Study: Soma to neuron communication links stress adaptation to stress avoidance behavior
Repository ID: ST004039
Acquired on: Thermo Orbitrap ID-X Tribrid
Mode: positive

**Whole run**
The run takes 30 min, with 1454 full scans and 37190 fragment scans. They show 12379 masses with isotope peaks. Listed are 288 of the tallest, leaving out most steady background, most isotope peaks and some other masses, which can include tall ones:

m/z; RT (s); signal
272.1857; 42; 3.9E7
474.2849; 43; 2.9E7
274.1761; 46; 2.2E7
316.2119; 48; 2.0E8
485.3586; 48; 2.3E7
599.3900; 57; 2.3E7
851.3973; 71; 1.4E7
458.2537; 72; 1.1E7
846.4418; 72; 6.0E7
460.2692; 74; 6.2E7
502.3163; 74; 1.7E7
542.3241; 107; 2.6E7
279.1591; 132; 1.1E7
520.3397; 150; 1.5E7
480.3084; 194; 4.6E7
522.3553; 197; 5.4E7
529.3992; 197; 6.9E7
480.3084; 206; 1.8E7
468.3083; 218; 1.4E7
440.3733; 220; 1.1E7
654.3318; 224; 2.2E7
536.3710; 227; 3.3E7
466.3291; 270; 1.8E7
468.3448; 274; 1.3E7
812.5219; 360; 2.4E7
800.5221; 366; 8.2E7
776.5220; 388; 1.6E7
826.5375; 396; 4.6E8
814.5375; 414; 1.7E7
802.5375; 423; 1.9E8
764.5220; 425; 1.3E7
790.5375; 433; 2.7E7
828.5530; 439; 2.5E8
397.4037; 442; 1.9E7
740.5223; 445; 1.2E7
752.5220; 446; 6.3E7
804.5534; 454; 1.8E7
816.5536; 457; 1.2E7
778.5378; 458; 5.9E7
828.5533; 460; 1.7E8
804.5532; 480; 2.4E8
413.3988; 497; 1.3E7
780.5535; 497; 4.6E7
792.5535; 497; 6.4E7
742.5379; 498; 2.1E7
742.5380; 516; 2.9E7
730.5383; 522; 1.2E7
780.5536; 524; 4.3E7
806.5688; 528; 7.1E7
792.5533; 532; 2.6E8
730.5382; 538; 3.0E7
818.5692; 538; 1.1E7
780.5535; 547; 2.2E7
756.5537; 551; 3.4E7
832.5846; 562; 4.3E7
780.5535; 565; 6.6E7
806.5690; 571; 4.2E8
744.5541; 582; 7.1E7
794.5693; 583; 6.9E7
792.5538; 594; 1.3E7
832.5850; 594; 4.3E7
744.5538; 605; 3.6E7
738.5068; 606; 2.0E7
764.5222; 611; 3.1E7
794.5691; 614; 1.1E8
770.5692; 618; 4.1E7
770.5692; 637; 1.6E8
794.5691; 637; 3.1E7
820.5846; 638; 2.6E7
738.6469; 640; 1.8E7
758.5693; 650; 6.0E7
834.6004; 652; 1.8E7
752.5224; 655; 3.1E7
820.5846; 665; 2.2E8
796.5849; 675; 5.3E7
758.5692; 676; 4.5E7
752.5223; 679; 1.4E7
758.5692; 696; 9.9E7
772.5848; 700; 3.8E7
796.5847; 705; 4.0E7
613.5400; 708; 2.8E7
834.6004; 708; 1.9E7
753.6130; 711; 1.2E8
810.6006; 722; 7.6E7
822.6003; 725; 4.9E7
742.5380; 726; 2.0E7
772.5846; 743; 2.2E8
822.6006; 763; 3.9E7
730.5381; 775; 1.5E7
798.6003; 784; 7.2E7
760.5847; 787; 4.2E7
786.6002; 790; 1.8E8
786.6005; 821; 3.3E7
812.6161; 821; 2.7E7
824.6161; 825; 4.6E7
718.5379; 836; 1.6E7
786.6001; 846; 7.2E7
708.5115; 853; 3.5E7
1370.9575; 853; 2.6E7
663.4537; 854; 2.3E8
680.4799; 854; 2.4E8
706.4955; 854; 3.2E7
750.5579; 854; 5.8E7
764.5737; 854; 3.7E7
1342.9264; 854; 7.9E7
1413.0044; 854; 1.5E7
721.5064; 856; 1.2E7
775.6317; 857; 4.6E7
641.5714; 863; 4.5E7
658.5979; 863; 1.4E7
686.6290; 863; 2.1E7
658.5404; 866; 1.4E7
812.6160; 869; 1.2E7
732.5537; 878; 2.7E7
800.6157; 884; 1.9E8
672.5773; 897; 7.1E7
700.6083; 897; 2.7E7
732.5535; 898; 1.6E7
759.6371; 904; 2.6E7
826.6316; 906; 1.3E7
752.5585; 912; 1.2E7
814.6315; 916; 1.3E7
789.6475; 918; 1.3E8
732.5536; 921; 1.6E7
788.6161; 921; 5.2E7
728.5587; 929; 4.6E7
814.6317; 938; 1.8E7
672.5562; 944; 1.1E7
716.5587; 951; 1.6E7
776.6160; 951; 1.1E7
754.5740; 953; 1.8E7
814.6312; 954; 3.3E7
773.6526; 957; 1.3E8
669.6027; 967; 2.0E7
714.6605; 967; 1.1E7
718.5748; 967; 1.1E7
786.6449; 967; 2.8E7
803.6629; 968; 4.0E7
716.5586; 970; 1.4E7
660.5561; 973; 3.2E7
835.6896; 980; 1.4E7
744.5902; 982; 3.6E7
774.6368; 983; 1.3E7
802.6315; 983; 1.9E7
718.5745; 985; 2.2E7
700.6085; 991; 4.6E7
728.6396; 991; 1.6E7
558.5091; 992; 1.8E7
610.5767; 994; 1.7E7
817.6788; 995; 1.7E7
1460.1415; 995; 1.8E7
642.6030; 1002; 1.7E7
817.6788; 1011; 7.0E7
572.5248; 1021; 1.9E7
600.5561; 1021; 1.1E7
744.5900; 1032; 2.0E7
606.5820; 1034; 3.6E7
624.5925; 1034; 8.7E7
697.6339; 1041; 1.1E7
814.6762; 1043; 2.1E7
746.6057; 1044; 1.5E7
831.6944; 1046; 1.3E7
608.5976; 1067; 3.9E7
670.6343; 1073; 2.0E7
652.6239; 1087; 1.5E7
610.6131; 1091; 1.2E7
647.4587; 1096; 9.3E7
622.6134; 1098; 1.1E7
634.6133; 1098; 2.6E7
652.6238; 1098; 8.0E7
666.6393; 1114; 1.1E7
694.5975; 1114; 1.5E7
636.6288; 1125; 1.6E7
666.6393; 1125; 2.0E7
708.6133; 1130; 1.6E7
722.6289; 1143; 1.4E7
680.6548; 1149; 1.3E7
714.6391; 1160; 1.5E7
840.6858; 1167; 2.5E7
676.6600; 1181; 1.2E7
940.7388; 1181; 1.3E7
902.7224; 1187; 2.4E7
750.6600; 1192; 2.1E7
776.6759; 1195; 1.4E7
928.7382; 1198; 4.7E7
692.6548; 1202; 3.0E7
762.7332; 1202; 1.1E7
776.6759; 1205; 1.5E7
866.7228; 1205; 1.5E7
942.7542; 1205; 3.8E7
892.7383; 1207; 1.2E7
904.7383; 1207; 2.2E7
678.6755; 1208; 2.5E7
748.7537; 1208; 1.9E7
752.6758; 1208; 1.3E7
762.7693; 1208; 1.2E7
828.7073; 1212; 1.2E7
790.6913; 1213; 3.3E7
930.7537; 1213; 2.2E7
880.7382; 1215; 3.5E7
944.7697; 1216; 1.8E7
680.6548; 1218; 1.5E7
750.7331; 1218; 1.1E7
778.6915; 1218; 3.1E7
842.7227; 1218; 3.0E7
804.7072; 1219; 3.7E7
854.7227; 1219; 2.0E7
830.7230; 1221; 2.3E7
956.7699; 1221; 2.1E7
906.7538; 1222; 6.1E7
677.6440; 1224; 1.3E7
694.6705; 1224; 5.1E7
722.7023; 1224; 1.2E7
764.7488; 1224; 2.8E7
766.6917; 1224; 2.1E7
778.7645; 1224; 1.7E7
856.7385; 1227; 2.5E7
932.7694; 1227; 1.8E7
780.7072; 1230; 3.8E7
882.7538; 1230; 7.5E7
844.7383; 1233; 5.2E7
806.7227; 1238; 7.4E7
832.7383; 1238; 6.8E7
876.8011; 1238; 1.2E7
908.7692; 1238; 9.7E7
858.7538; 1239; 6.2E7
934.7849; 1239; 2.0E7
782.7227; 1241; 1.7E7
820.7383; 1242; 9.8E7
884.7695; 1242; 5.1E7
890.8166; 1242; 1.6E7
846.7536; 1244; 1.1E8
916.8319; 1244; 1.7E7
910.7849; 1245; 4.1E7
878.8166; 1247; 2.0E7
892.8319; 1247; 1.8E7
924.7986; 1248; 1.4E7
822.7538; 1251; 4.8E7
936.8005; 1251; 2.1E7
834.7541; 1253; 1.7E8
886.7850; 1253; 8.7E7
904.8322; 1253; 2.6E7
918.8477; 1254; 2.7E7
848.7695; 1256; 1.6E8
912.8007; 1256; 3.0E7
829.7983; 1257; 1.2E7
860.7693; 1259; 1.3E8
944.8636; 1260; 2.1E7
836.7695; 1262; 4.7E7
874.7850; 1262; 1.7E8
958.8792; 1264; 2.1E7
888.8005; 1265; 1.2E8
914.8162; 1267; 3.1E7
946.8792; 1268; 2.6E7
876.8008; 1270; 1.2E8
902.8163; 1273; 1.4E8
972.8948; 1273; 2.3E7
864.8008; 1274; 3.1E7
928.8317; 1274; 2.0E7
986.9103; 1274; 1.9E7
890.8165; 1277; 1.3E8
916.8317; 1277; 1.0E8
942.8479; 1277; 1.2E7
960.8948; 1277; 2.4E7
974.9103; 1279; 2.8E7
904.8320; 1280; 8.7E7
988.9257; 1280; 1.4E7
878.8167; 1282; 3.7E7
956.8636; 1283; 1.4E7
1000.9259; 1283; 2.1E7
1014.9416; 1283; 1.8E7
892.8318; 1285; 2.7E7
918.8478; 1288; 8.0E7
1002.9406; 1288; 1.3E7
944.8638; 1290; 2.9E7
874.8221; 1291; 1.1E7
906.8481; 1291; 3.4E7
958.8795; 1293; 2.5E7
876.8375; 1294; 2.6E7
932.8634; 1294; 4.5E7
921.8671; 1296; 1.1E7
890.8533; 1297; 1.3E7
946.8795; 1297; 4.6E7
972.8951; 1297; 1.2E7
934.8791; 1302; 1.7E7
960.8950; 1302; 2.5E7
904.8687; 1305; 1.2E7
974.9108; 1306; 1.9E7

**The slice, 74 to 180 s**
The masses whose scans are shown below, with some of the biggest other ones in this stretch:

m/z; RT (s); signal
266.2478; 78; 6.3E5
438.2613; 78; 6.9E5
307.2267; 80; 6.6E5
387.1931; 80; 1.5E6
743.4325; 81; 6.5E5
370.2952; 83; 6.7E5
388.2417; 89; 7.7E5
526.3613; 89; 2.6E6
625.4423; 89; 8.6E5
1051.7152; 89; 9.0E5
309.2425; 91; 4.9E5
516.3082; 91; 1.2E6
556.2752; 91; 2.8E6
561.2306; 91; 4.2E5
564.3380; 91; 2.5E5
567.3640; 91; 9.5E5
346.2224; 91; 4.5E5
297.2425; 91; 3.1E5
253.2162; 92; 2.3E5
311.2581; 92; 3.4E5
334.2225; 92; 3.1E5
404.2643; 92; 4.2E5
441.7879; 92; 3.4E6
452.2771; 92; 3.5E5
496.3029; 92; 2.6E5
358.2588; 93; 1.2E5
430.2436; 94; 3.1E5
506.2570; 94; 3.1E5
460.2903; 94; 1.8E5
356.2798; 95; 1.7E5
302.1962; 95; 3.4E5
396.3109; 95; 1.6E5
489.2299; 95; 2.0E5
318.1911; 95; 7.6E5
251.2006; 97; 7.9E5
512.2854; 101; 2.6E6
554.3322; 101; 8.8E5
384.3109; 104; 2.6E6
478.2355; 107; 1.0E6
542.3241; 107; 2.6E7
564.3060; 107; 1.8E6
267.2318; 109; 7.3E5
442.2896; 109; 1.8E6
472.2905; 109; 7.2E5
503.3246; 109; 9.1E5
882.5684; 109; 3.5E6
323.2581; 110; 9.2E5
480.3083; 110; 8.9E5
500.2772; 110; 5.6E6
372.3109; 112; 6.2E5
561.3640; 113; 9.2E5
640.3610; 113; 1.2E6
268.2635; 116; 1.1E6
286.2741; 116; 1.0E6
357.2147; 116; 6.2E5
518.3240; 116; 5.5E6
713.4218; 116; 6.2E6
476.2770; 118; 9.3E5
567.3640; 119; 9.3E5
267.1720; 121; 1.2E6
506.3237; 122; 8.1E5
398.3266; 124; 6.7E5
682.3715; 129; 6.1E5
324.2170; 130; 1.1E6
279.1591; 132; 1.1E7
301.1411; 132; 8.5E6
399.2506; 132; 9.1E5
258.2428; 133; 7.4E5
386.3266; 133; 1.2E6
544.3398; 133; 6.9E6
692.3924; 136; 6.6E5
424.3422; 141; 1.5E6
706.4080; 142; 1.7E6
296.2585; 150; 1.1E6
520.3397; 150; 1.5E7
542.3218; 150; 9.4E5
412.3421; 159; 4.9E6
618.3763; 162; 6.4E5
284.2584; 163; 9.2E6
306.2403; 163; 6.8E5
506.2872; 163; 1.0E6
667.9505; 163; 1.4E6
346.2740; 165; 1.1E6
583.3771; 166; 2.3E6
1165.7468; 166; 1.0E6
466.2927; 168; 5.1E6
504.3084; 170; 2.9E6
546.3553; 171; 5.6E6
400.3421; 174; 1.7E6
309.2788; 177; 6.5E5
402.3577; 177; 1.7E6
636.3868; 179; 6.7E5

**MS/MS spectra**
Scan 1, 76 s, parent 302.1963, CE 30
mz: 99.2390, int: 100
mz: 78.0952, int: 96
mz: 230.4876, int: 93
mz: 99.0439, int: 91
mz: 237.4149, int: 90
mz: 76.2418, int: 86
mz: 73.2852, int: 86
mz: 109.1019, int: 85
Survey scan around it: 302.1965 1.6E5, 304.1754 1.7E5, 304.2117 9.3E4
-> Ion formula C15H28NO5+; adduct and structure open. This scan alone may not settle the call. Some main peaks are unassigned, so the spectrum may be mixed.

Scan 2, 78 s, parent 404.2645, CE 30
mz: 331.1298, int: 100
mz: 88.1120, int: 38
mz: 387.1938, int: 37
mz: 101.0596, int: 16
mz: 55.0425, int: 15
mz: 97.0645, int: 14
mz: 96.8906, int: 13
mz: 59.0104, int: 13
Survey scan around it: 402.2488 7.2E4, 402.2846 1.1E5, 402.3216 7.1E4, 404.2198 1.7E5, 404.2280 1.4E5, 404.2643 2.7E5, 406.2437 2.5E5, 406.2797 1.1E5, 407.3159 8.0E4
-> Tentative composition C20H38NO7+. This scan alone may not settle the call. Some main peaks are unassigned, so the spectrum may be mixed. The spectrum may be mixed.

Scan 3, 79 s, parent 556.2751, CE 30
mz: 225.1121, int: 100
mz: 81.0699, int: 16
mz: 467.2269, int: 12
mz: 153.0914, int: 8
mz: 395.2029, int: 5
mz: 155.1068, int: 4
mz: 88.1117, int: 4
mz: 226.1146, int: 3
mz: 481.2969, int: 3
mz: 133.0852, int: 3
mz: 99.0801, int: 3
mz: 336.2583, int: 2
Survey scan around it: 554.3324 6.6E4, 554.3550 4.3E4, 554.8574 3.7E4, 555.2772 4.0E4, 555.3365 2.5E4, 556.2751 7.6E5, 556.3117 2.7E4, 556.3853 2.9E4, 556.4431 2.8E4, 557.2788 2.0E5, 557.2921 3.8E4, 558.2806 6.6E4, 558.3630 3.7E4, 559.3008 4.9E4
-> C27H42NO11+; most likely C27H38O11 as [M+NH4]+. No structure assigned. (p = 0.86). Likely class: Carboxylic acids and derivatives.
Candidates for C27H38O11 [M+NH4]+, with the chance of each: C=CC(=O)OCC(CC)(COCCC(=O)OCC(CC)(COC(=O)C=C)COC(=O)C=C)COC(=O)C=C (46%); C=CC(=O)OCCC(=O)OCC(CC)(COCC(CC)(COC(=O)C=C)COC(=O)C=C)COC(=O)C=C (in silico) (4%); none of these (50%)

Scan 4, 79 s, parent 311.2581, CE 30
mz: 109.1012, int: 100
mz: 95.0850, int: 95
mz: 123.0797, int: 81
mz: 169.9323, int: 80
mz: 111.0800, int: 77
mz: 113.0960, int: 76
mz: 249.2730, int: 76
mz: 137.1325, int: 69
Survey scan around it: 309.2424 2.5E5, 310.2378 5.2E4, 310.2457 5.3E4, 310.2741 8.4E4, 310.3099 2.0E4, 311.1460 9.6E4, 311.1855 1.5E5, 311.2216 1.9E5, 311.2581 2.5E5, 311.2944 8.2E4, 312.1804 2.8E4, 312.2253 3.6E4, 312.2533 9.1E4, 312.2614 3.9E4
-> Ion formula C19H35O3+; adduct and structure open. (p = 0.97)

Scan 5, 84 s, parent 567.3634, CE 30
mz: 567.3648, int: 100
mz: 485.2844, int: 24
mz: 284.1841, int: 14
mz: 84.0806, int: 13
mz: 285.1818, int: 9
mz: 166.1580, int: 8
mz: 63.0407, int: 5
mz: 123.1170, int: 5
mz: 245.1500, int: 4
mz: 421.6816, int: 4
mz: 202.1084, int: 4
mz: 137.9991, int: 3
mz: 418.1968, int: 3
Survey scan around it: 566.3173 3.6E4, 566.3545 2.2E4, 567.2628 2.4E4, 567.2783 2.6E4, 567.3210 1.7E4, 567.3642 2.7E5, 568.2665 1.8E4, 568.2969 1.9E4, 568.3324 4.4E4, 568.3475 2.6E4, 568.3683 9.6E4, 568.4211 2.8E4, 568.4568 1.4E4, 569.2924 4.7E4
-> Tentative composition C30H51N2O8+. This scan alone may not settle the call. (p = 0.73)

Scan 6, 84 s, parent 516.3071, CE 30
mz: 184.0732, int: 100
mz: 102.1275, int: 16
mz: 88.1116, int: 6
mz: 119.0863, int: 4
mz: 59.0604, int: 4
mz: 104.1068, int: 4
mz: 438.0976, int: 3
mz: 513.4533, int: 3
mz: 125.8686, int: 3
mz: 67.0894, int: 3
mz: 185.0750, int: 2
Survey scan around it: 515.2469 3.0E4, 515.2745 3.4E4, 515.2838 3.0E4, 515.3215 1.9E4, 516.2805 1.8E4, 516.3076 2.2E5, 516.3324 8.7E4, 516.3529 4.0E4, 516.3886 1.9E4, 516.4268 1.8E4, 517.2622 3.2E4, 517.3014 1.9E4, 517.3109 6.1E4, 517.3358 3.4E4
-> Assigned ions: 184.0732 C5H15NO4P+, 119.0863 C9H11+, 102.1275 C6H16N+, 88.1116 C5H14N+. [M+H]+ of LPC 18:4, C26H46NO7P (rule-based lipid annotation).

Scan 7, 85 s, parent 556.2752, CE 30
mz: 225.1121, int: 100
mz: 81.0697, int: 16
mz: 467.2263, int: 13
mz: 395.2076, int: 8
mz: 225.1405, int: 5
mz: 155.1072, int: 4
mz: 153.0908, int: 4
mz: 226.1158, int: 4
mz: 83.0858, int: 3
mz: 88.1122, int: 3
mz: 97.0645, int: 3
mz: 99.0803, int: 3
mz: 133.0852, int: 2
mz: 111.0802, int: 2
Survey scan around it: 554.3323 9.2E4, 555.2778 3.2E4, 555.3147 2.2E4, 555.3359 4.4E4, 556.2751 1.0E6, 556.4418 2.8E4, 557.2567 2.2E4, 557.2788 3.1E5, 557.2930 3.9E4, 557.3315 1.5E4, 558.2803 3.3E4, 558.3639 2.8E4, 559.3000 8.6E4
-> Assigned product ions: 467.2263 C24H35O9+, 225.1121 C12H17O4+, 155.1072 C9H15O2+, 81.0697 C6H9+. C27H42NO11+; most likely C27H38O11 as [M+NH4]+. No structure assigned. (p = 0.86). Likely class: Carboxylic acids and derivatives.
Candidates for C27H38O11 [M+NH4]+, with the chance of each: C=CC(=O)OCC(CC)(COCCC(=O)OCC(CC)(COC(=O)C=C)COC(=O)C=C)COC(=O)C=C (46%); C=CC(=O)OCCC(=O)OCC(CC)(COCC(CC)(COC(=O)C=C)COC(=O)C=C)COC(=O)C=C (in silico) (4%); none of these (50%)

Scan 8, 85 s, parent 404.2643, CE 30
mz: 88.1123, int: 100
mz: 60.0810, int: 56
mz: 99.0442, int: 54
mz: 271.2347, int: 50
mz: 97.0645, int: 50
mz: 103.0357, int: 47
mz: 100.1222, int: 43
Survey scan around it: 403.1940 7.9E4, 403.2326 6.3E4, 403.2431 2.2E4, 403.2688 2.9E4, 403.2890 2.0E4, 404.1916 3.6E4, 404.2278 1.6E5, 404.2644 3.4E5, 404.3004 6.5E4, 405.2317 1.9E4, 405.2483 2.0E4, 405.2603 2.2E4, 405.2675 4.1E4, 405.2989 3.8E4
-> Tentative composition C20H38NO7+. This scan alone may not settle the call. (p = 0.87)

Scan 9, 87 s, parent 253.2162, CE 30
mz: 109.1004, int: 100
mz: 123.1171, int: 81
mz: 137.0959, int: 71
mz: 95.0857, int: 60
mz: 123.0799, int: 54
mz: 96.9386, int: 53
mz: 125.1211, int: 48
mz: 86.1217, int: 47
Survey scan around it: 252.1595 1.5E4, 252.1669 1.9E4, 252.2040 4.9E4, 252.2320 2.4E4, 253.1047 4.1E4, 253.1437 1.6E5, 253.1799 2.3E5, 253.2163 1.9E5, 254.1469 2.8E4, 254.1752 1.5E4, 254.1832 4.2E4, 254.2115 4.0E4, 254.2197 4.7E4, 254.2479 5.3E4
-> Tentative composition C16H29O2+. (p = 0.86) The spectrum may be mixed.

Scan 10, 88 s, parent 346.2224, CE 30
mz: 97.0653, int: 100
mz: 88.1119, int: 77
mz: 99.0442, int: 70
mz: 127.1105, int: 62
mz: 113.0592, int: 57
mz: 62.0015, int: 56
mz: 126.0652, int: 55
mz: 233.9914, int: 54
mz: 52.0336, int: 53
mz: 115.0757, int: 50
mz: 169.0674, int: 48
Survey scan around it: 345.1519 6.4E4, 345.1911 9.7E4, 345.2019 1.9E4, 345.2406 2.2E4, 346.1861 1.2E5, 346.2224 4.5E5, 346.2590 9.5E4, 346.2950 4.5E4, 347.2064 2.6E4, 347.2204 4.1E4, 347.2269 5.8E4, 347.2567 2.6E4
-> Tentative composition C17H32NO6+. This scan alone may not settle the call. (p = 0.79)

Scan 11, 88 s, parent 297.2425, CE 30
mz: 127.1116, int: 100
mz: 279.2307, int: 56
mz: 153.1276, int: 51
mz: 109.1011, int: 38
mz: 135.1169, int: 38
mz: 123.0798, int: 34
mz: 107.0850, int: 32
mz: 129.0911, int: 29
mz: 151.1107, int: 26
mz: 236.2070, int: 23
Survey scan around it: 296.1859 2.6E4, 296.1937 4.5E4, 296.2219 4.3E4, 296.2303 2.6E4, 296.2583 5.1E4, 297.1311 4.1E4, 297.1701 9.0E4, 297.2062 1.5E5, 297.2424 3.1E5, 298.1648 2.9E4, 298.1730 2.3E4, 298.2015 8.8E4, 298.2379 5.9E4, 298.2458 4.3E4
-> Ion formula C18H33O3+; adduct and structure open. (p = 0.99).
Candidates for C18H32O3 [M+H]+, with the chance of each: CCCCCCCC(=O)OC1CC2CCC1(C)OC2(C)C (29%); octanoyl dec-9-enoate, C=CCCCCCCCC(=O)OC(=O)CCCCCCC (9%); none of these (62%)

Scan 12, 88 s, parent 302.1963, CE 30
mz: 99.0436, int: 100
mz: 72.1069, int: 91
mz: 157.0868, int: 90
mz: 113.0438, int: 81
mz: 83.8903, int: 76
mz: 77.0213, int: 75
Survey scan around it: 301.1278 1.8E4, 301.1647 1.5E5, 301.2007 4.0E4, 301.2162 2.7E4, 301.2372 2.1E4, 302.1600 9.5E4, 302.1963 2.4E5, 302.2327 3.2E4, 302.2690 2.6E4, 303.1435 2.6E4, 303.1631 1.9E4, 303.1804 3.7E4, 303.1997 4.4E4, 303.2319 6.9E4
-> Ion formula C15H28NO5+; adduct and structure open. This scan alone may not settle the call.

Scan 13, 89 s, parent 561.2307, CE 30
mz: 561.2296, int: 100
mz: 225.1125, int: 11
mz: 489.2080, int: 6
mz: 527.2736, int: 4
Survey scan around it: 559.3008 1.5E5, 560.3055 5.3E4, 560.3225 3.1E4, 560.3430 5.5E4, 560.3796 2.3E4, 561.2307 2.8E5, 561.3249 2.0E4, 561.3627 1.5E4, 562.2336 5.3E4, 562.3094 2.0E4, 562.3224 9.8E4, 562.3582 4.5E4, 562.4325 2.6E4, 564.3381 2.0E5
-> Comes out with scan 3, and the two masses fit one molecule, C27H38O11, as [M+NH4]+ there and [M+Na]+ here. That would make the ion C27H38NaO11+.

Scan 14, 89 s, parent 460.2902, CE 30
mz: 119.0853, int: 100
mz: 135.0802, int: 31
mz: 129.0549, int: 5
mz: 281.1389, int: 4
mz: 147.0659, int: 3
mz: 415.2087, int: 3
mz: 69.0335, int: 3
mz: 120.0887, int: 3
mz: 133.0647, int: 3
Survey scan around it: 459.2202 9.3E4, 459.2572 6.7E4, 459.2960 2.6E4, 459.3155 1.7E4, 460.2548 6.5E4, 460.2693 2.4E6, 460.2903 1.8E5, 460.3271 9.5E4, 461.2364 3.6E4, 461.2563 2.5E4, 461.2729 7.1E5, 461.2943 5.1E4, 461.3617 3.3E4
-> By mass alone: 135.0802 C9H11O+, 119.0853 C9H11+. The spectrum may be mixed.

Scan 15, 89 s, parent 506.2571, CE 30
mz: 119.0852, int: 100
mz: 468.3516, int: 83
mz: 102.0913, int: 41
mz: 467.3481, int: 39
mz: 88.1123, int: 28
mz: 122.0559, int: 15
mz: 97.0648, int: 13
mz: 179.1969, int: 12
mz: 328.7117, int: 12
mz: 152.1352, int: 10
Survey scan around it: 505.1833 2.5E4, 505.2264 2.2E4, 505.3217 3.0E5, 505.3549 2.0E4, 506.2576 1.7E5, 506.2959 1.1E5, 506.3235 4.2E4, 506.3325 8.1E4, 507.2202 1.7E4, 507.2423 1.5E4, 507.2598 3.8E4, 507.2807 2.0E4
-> By mass alone: 119.0852 C9H11+, 102.0913 C5H12NO+, 97.0648 C6H9O+, 88.1123 C5H14N+. The spectrum may be mixed.

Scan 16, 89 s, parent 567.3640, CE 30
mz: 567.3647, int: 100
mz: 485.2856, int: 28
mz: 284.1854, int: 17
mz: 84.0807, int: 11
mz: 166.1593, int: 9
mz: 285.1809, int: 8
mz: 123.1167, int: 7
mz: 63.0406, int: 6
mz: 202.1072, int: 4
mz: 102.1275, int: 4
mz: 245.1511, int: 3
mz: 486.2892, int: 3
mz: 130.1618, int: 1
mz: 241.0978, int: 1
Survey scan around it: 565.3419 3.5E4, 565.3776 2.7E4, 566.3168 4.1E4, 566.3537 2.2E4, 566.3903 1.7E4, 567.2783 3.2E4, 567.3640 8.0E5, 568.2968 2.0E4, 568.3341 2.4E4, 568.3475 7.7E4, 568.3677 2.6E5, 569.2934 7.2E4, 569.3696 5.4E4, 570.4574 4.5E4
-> Tentative composition C30H51N2O8+. This scan alone may not settle the call. (p = 0.73)

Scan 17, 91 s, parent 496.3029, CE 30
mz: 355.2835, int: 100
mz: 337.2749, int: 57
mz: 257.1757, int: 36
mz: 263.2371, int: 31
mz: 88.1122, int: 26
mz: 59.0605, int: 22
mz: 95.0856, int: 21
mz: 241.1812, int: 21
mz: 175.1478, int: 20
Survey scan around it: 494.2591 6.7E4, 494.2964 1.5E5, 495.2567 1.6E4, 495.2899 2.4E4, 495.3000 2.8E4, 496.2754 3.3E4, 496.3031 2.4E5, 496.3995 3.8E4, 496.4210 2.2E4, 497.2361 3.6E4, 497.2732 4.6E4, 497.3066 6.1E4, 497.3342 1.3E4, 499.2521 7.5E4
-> Probably PE 18:0, C23H46NO8P, as [M+H]+. (p = 0.81)

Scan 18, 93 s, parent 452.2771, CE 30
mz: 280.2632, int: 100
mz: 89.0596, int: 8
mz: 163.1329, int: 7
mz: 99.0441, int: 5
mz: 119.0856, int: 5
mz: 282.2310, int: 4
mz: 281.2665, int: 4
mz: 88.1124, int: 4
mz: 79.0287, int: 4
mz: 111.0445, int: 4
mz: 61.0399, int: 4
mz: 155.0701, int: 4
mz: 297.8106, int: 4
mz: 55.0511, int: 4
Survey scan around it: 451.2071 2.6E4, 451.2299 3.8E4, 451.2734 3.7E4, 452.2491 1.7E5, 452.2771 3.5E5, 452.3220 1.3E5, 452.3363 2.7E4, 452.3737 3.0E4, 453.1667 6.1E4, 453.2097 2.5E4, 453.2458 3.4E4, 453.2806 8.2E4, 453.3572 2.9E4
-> Tentative composition C21H43NO7P+. This spectrum alone may not be enough to confirm it. (p = 0.68) The spectrum may be mixed.

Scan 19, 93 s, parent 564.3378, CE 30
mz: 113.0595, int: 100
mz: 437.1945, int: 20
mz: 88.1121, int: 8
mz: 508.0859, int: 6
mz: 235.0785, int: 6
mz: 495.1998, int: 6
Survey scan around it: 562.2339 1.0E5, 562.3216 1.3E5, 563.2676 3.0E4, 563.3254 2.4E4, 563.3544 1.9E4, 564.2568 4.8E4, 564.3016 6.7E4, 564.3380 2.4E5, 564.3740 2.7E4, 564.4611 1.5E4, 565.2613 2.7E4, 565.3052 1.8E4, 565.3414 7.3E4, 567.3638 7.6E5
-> Tentative composition C27H50NO11+. This scan alone may not settle the call. (p = 0.88)

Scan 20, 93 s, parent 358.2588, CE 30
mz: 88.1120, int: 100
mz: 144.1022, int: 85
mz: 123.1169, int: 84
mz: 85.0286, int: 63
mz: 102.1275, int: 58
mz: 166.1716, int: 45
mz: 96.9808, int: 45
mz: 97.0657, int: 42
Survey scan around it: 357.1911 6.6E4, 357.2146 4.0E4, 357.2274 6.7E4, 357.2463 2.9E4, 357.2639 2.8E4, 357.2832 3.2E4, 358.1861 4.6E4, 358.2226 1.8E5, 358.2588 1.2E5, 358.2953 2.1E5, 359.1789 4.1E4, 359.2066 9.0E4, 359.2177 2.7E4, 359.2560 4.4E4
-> Tentative composition C19H36NO5+. (p = 0.53) The spectrum may be mixed.

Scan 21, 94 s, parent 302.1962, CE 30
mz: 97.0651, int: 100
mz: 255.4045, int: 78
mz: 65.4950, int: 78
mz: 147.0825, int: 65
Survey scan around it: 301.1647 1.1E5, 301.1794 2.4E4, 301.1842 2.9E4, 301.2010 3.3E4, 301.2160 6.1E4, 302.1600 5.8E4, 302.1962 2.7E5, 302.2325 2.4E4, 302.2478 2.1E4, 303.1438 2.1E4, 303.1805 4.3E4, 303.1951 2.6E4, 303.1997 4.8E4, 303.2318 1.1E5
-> Ion formula C15H28NO5+; adduct and structure open. This scan alone may not settle the call. Some main peaks are unassigned, so the spectrum may be mixed.

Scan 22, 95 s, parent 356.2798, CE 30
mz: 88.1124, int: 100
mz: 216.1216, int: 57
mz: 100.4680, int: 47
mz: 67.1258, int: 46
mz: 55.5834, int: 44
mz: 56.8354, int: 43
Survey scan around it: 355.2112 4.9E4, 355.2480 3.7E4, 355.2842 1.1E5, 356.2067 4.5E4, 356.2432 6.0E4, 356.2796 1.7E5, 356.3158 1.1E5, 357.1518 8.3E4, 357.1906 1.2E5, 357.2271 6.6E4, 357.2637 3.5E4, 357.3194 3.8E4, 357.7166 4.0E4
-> Tentative composition C20H38NO4+. This scan alone may not settle the call. Some main peaks are unassigned, so the spectrum may be mixed. The spectrum may be mixed.

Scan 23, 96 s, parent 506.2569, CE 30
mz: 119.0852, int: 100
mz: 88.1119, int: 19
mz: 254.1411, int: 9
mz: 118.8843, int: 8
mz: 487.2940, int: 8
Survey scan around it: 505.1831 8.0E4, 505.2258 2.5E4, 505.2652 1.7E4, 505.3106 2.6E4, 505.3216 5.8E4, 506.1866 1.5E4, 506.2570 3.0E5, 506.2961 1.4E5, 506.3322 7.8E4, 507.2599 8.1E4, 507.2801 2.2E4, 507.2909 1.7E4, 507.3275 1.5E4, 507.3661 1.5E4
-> Ranked ion formulas (unconfirmed): C27H40NO6S+, score 0.29. By mass alone: 119.0852 C9H11+, 88.1119 C5H14N+.

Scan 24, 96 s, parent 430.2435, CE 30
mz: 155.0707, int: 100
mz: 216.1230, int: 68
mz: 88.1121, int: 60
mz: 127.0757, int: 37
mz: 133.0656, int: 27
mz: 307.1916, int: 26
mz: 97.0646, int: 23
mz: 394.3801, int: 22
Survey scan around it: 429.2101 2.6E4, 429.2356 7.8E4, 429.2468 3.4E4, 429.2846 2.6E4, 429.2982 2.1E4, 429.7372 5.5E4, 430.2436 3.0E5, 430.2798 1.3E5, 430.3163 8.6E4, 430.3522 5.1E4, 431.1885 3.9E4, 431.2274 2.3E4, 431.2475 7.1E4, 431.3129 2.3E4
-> Assigned ions: 216.1230 C10H18NO4+, 155.0707 C8H11O3+, 127.0757 C7H11O2+, 97.0646 C6H9O+. Tentative composition C21H36NO8+. (p = 0.54) The spectrum may be mixed.

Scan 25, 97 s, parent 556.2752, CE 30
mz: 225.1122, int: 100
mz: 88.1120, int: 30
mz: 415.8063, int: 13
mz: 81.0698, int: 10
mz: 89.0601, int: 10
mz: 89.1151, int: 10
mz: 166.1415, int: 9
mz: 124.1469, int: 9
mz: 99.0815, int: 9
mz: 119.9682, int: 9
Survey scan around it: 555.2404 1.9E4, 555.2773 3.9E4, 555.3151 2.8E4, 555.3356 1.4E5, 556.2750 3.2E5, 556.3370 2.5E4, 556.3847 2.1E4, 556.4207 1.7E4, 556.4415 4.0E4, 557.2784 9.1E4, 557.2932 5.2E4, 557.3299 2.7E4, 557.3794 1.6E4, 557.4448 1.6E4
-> Tentative composition C27H42NO11+. (p = 0.86) Likely class: Carboxylic acids and derivatives.

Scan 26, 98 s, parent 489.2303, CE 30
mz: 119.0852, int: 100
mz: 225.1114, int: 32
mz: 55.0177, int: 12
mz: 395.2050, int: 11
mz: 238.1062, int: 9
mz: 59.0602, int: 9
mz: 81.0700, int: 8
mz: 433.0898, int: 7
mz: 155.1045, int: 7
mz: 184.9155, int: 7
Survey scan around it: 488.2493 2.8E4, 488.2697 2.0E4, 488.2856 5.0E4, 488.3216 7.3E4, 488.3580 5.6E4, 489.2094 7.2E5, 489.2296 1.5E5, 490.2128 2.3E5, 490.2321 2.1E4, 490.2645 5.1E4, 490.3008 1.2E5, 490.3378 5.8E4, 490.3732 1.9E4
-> Ranked ion formulas (unconfirmed): C18H31F2N10O2S+, score 1.00. Top candidate: [M+H]+ of C18H30F2N10O2S. By mass alone: 119.0852 C9H11+, 81.0700 C6H9+, 59.0602 C2H7N2+, 55.0177 C3H3O+. The spectrum may be mixed.

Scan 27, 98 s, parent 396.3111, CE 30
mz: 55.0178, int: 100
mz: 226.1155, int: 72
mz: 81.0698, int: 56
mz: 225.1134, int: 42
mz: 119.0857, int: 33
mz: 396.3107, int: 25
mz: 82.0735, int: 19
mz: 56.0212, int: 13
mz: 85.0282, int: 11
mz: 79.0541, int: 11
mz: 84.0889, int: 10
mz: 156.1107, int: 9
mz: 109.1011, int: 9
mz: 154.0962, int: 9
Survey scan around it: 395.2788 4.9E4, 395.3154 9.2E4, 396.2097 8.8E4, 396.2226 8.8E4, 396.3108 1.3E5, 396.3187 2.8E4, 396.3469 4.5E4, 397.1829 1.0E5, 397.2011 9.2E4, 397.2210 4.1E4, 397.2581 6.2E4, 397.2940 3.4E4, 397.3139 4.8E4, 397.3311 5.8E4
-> By mass alone: 119.0857 C9H11+, 85.0282 C4H5O2+, 81.0698 C6H9+, 79.0541 C6H7+, 55.0178 C3H3O+. The spectrum may be mixed.

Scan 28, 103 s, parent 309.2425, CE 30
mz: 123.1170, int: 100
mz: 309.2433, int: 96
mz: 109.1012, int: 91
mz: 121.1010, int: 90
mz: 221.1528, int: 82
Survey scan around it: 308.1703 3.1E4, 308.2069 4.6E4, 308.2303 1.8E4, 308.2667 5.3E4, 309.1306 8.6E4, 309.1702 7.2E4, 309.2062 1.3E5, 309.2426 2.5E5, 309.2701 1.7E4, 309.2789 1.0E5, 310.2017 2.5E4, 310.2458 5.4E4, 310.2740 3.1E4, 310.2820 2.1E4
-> Assigned product ions: 123.1170 C9H15+, 121.1010 C9H13+, 109.1012 C8H13+. Ion formula C19H33O3+; adduct and structure open. (p = 0.97)

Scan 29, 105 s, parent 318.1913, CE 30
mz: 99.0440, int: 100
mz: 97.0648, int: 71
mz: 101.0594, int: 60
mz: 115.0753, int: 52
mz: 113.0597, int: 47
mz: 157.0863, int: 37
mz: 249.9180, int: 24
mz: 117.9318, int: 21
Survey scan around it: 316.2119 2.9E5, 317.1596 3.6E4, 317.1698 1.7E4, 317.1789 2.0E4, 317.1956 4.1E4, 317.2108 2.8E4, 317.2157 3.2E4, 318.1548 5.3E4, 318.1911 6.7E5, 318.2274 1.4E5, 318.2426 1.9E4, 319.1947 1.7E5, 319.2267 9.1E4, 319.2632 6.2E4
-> Assigned ions: 99.0440 C5H7O2+, 97.0648 C6H9O+. C15H28NO6+; most likely C15H24O6 as [M+NH4]+. No structure assigned. (p = 0.90)

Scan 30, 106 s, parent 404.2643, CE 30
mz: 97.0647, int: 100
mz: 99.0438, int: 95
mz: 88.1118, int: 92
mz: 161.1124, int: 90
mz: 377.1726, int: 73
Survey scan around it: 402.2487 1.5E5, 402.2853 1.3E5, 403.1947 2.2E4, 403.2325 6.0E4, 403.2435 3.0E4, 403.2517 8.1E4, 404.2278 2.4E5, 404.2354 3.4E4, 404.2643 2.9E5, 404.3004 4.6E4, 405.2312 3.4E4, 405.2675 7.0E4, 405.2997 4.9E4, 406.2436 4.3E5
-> Tentative composition C20H38NO7+. This scan alone may not settle the call. (p = 0.76) The spectrum may be mixed.

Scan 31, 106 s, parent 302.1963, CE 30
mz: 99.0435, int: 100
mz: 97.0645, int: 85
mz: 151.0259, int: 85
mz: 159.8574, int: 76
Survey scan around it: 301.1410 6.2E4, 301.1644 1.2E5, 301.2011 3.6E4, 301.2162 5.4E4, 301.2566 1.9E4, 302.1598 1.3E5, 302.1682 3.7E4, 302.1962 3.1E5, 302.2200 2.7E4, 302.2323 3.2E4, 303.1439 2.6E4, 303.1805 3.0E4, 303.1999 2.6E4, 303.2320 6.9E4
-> Tentative composition C15H28NO5+. This scan alone may not settle the call. (p = 0.88)

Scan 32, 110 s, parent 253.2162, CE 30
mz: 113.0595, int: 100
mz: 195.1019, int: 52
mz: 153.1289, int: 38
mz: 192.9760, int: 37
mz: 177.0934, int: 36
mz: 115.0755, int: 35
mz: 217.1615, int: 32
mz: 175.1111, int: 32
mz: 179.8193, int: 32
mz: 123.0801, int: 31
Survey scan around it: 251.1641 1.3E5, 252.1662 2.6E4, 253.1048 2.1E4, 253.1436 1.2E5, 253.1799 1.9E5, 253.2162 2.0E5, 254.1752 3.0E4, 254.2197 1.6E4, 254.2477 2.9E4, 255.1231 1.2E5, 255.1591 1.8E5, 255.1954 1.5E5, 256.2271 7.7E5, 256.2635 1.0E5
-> Ion formula C16H29O2+; adduct and structure open. This scan alone may not settle the call. The spectrum may be mixed.

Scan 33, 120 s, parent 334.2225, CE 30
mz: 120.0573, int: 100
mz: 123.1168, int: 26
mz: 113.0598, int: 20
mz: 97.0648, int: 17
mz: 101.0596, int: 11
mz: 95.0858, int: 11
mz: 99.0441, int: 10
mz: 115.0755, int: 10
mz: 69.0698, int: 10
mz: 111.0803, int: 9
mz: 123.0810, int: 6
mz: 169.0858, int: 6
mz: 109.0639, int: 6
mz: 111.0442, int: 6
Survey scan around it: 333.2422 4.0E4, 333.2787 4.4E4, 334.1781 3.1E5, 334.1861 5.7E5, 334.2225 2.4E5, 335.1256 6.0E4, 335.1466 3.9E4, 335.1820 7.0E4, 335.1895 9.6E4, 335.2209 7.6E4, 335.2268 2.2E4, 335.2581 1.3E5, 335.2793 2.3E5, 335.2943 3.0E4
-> Assigned product ions: 123.1168 C9H15+, 113.0598 C6H9O2+, 97.0648 C6H9O+. C16H32NO6+; most likely C16H28O6 as [M+NH4]+. No structure assigned. (p = 0.73) The spectrum may be mixed.

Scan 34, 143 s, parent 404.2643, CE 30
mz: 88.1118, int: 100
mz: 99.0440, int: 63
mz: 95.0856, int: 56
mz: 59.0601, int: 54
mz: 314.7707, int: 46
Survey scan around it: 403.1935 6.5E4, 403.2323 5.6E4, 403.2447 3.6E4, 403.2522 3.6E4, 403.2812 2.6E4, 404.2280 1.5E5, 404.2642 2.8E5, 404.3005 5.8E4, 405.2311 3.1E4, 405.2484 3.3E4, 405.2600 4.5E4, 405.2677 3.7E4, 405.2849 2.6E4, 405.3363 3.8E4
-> Tentative composition C20H38NO7+. This scan alone may not settle the call. (p = 0.86)

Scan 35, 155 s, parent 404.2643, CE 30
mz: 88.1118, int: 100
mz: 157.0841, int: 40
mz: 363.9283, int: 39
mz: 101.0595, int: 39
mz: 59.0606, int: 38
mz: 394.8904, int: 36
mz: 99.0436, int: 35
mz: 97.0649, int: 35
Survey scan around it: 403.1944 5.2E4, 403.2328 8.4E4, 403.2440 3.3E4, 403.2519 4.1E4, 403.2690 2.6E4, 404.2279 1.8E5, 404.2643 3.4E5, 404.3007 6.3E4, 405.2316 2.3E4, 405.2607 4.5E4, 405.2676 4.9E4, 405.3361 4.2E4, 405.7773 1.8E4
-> Tentative composition C20H38NO7+. This scan alone may not settle the call. (p = 0.88)

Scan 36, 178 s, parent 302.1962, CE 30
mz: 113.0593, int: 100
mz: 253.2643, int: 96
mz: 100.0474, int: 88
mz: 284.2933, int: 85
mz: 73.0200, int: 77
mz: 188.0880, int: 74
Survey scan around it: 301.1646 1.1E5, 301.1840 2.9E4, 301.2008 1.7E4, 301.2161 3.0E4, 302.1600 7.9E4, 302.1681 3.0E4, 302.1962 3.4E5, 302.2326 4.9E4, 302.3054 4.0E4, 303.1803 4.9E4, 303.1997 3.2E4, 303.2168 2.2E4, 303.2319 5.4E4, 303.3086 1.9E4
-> Tentative composition C15H28NO5+. Some main peaks are unassigned, so the spectrum may be mixed.

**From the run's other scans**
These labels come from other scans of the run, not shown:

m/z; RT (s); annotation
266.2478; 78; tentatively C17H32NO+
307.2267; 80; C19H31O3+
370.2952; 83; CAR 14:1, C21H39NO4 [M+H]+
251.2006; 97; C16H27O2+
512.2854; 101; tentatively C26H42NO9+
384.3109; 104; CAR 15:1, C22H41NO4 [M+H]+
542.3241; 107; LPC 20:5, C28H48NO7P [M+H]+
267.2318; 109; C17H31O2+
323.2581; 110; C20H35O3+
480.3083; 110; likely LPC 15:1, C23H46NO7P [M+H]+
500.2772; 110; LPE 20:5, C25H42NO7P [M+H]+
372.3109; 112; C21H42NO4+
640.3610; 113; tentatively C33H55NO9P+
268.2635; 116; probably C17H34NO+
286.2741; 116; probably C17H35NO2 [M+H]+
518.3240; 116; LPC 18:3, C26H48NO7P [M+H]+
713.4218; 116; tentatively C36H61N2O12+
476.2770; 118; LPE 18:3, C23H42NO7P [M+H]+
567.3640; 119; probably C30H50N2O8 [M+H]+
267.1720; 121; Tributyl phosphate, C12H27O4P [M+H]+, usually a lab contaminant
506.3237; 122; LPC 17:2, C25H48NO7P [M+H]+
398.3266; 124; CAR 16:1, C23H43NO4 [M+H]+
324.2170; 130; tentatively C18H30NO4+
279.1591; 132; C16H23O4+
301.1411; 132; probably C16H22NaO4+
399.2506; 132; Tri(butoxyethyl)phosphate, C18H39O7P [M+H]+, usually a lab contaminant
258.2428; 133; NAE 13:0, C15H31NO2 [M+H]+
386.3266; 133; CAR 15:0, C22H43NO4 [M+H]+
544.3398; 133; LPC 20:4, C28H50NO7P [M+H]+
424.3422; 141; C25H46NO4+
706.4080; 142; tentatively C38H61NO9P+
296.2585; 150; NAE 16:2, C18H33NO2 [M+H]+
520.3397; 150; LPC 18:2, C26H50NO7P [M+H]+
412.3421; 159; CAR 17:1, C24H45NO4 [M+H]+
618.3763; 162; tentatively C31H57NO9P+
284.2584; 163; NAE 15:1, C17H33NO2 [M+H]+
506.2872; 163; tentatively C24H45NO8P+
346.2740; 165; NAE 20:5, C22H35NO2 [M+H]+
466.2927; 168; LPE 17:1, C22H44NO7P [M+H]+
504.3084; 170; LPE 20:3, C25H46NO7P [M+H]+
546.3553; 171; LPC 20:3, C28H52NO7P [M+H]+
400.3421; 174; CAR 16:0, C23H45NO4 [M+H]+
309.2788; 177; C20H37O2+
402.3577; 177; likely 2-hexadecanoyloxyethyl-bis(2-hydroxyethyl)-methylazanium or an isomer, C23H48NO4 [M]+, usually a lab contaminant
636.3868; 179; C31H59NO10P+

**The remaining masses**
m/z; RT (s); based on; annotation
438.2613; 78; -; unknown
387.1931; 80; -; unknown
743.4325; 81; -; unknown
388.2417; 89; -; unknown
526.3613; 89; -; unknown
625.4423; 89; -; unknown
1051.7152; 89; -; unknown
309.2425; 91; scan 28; C19H33O3+
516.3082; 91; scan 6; LPC 18:4, C26H46NO7P [M+H]+
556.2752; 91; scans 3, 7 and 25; probably C27H38O11 [M+NH4]+
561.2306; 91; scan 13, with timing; probably [M+Na]+ of the molecule that gives 556.2752 (C27H38O11)
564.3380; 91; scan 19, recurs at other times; tentatively C27H50NO11+ (perhaps background, or a peak's tail)
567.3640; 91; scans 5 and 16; tentatively C30H51N2O8+
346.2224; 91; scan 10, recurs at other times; tentatively C17H32NO6+ (perhaps background, or a peak's tail)
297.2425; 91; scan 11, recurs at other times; C18H33O3+ (perhaps background, or a peak's tail)
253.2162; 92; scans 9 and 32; tentatively C16H29O2+ (the spectrum may be mixed)
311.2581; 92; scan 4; C19H35O3+
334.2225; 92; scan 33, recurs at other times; probably C16H28O6 [M+NH4]+ (the spectrum may be mixed) (perhaps background, or a peak's tail)
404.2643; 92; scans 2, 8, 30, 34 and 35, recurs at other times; tentatively C20H38NO7+ (the spectrum may be mixed) (perhaps background, or a peak's tail)
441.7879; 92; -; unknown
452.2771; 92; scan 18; tentatively C21H43NO7P+ (the spectrum may be mixed)
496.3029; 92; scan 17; likely PE 18:0, C23H46NO8P [M+H]+
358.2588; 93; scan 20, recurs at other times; tentatively C19H36NO5+ (the spectrum may be mixed) (perhaps background, or a peak's tail)
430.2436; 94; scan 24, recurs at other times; tentatively C21H36NO8+ (the spectrum may be mixed) (perhaps background, or a peak's tail)
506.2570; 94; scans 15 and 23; unknown
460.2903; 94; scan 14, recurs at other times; unknown (perhaps background, or a peak's tail)
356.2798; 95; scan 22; tentatively C20H38NO4+ (the spectrum may be mixed)
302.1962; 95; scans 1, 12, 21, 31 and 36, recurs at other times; probably C15H28NO5+ (the spectrum may be mixed) (perhaps background, or a peak's tail)
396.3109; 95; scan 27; unknown
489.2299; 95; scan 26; unknown
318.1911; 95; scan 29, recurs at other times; probably C15H24O6 [M+NH4]+ (perhaps background, or a peak's tail)
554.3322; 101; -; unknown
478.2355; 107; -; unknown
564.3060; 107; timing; probably [M+Na]+ of the molecule that gives 542.3241 (LPC 20:5)
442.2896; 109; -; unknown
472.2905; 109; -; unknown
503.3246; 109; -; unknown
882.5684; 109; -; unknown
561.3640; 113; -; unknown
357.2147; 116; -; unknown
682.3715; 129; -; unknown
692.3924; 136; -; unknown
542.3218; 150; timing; probably [M+Na]+ of the molecule that gives 520.3397 (LPC 18:2)
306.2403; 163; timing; probably [M+Na]+ of the molecule that gives 284.2584 (NAE 15:1)
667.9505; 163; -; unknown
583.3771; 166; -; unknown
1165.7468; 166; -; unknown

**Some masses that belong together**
- At 91 s, 2 masses probably come from one molecule, C27H38O11: 556.2752 [M+NH4]+ and 561.2306 [M+Na]+.
- At 107 s, 2 masses probably come from one molecule, LPC 20:5 (C28H48NO7P): 542.3241 [M+H]+ and 564.3060 [M+Na]+.
- At 150 s, 2 masses probably come from one molecule, LPC 18:2 (C26H50NO7P): 520.3397 [M+H]+ and 542.3218 [M+Na]+.
- At 163 s, 2 masses probably come from one molecule, NAE 15:1 (C17H33NO2): 284.2584 [M+H]+ and 306.2403 [M+Na]+.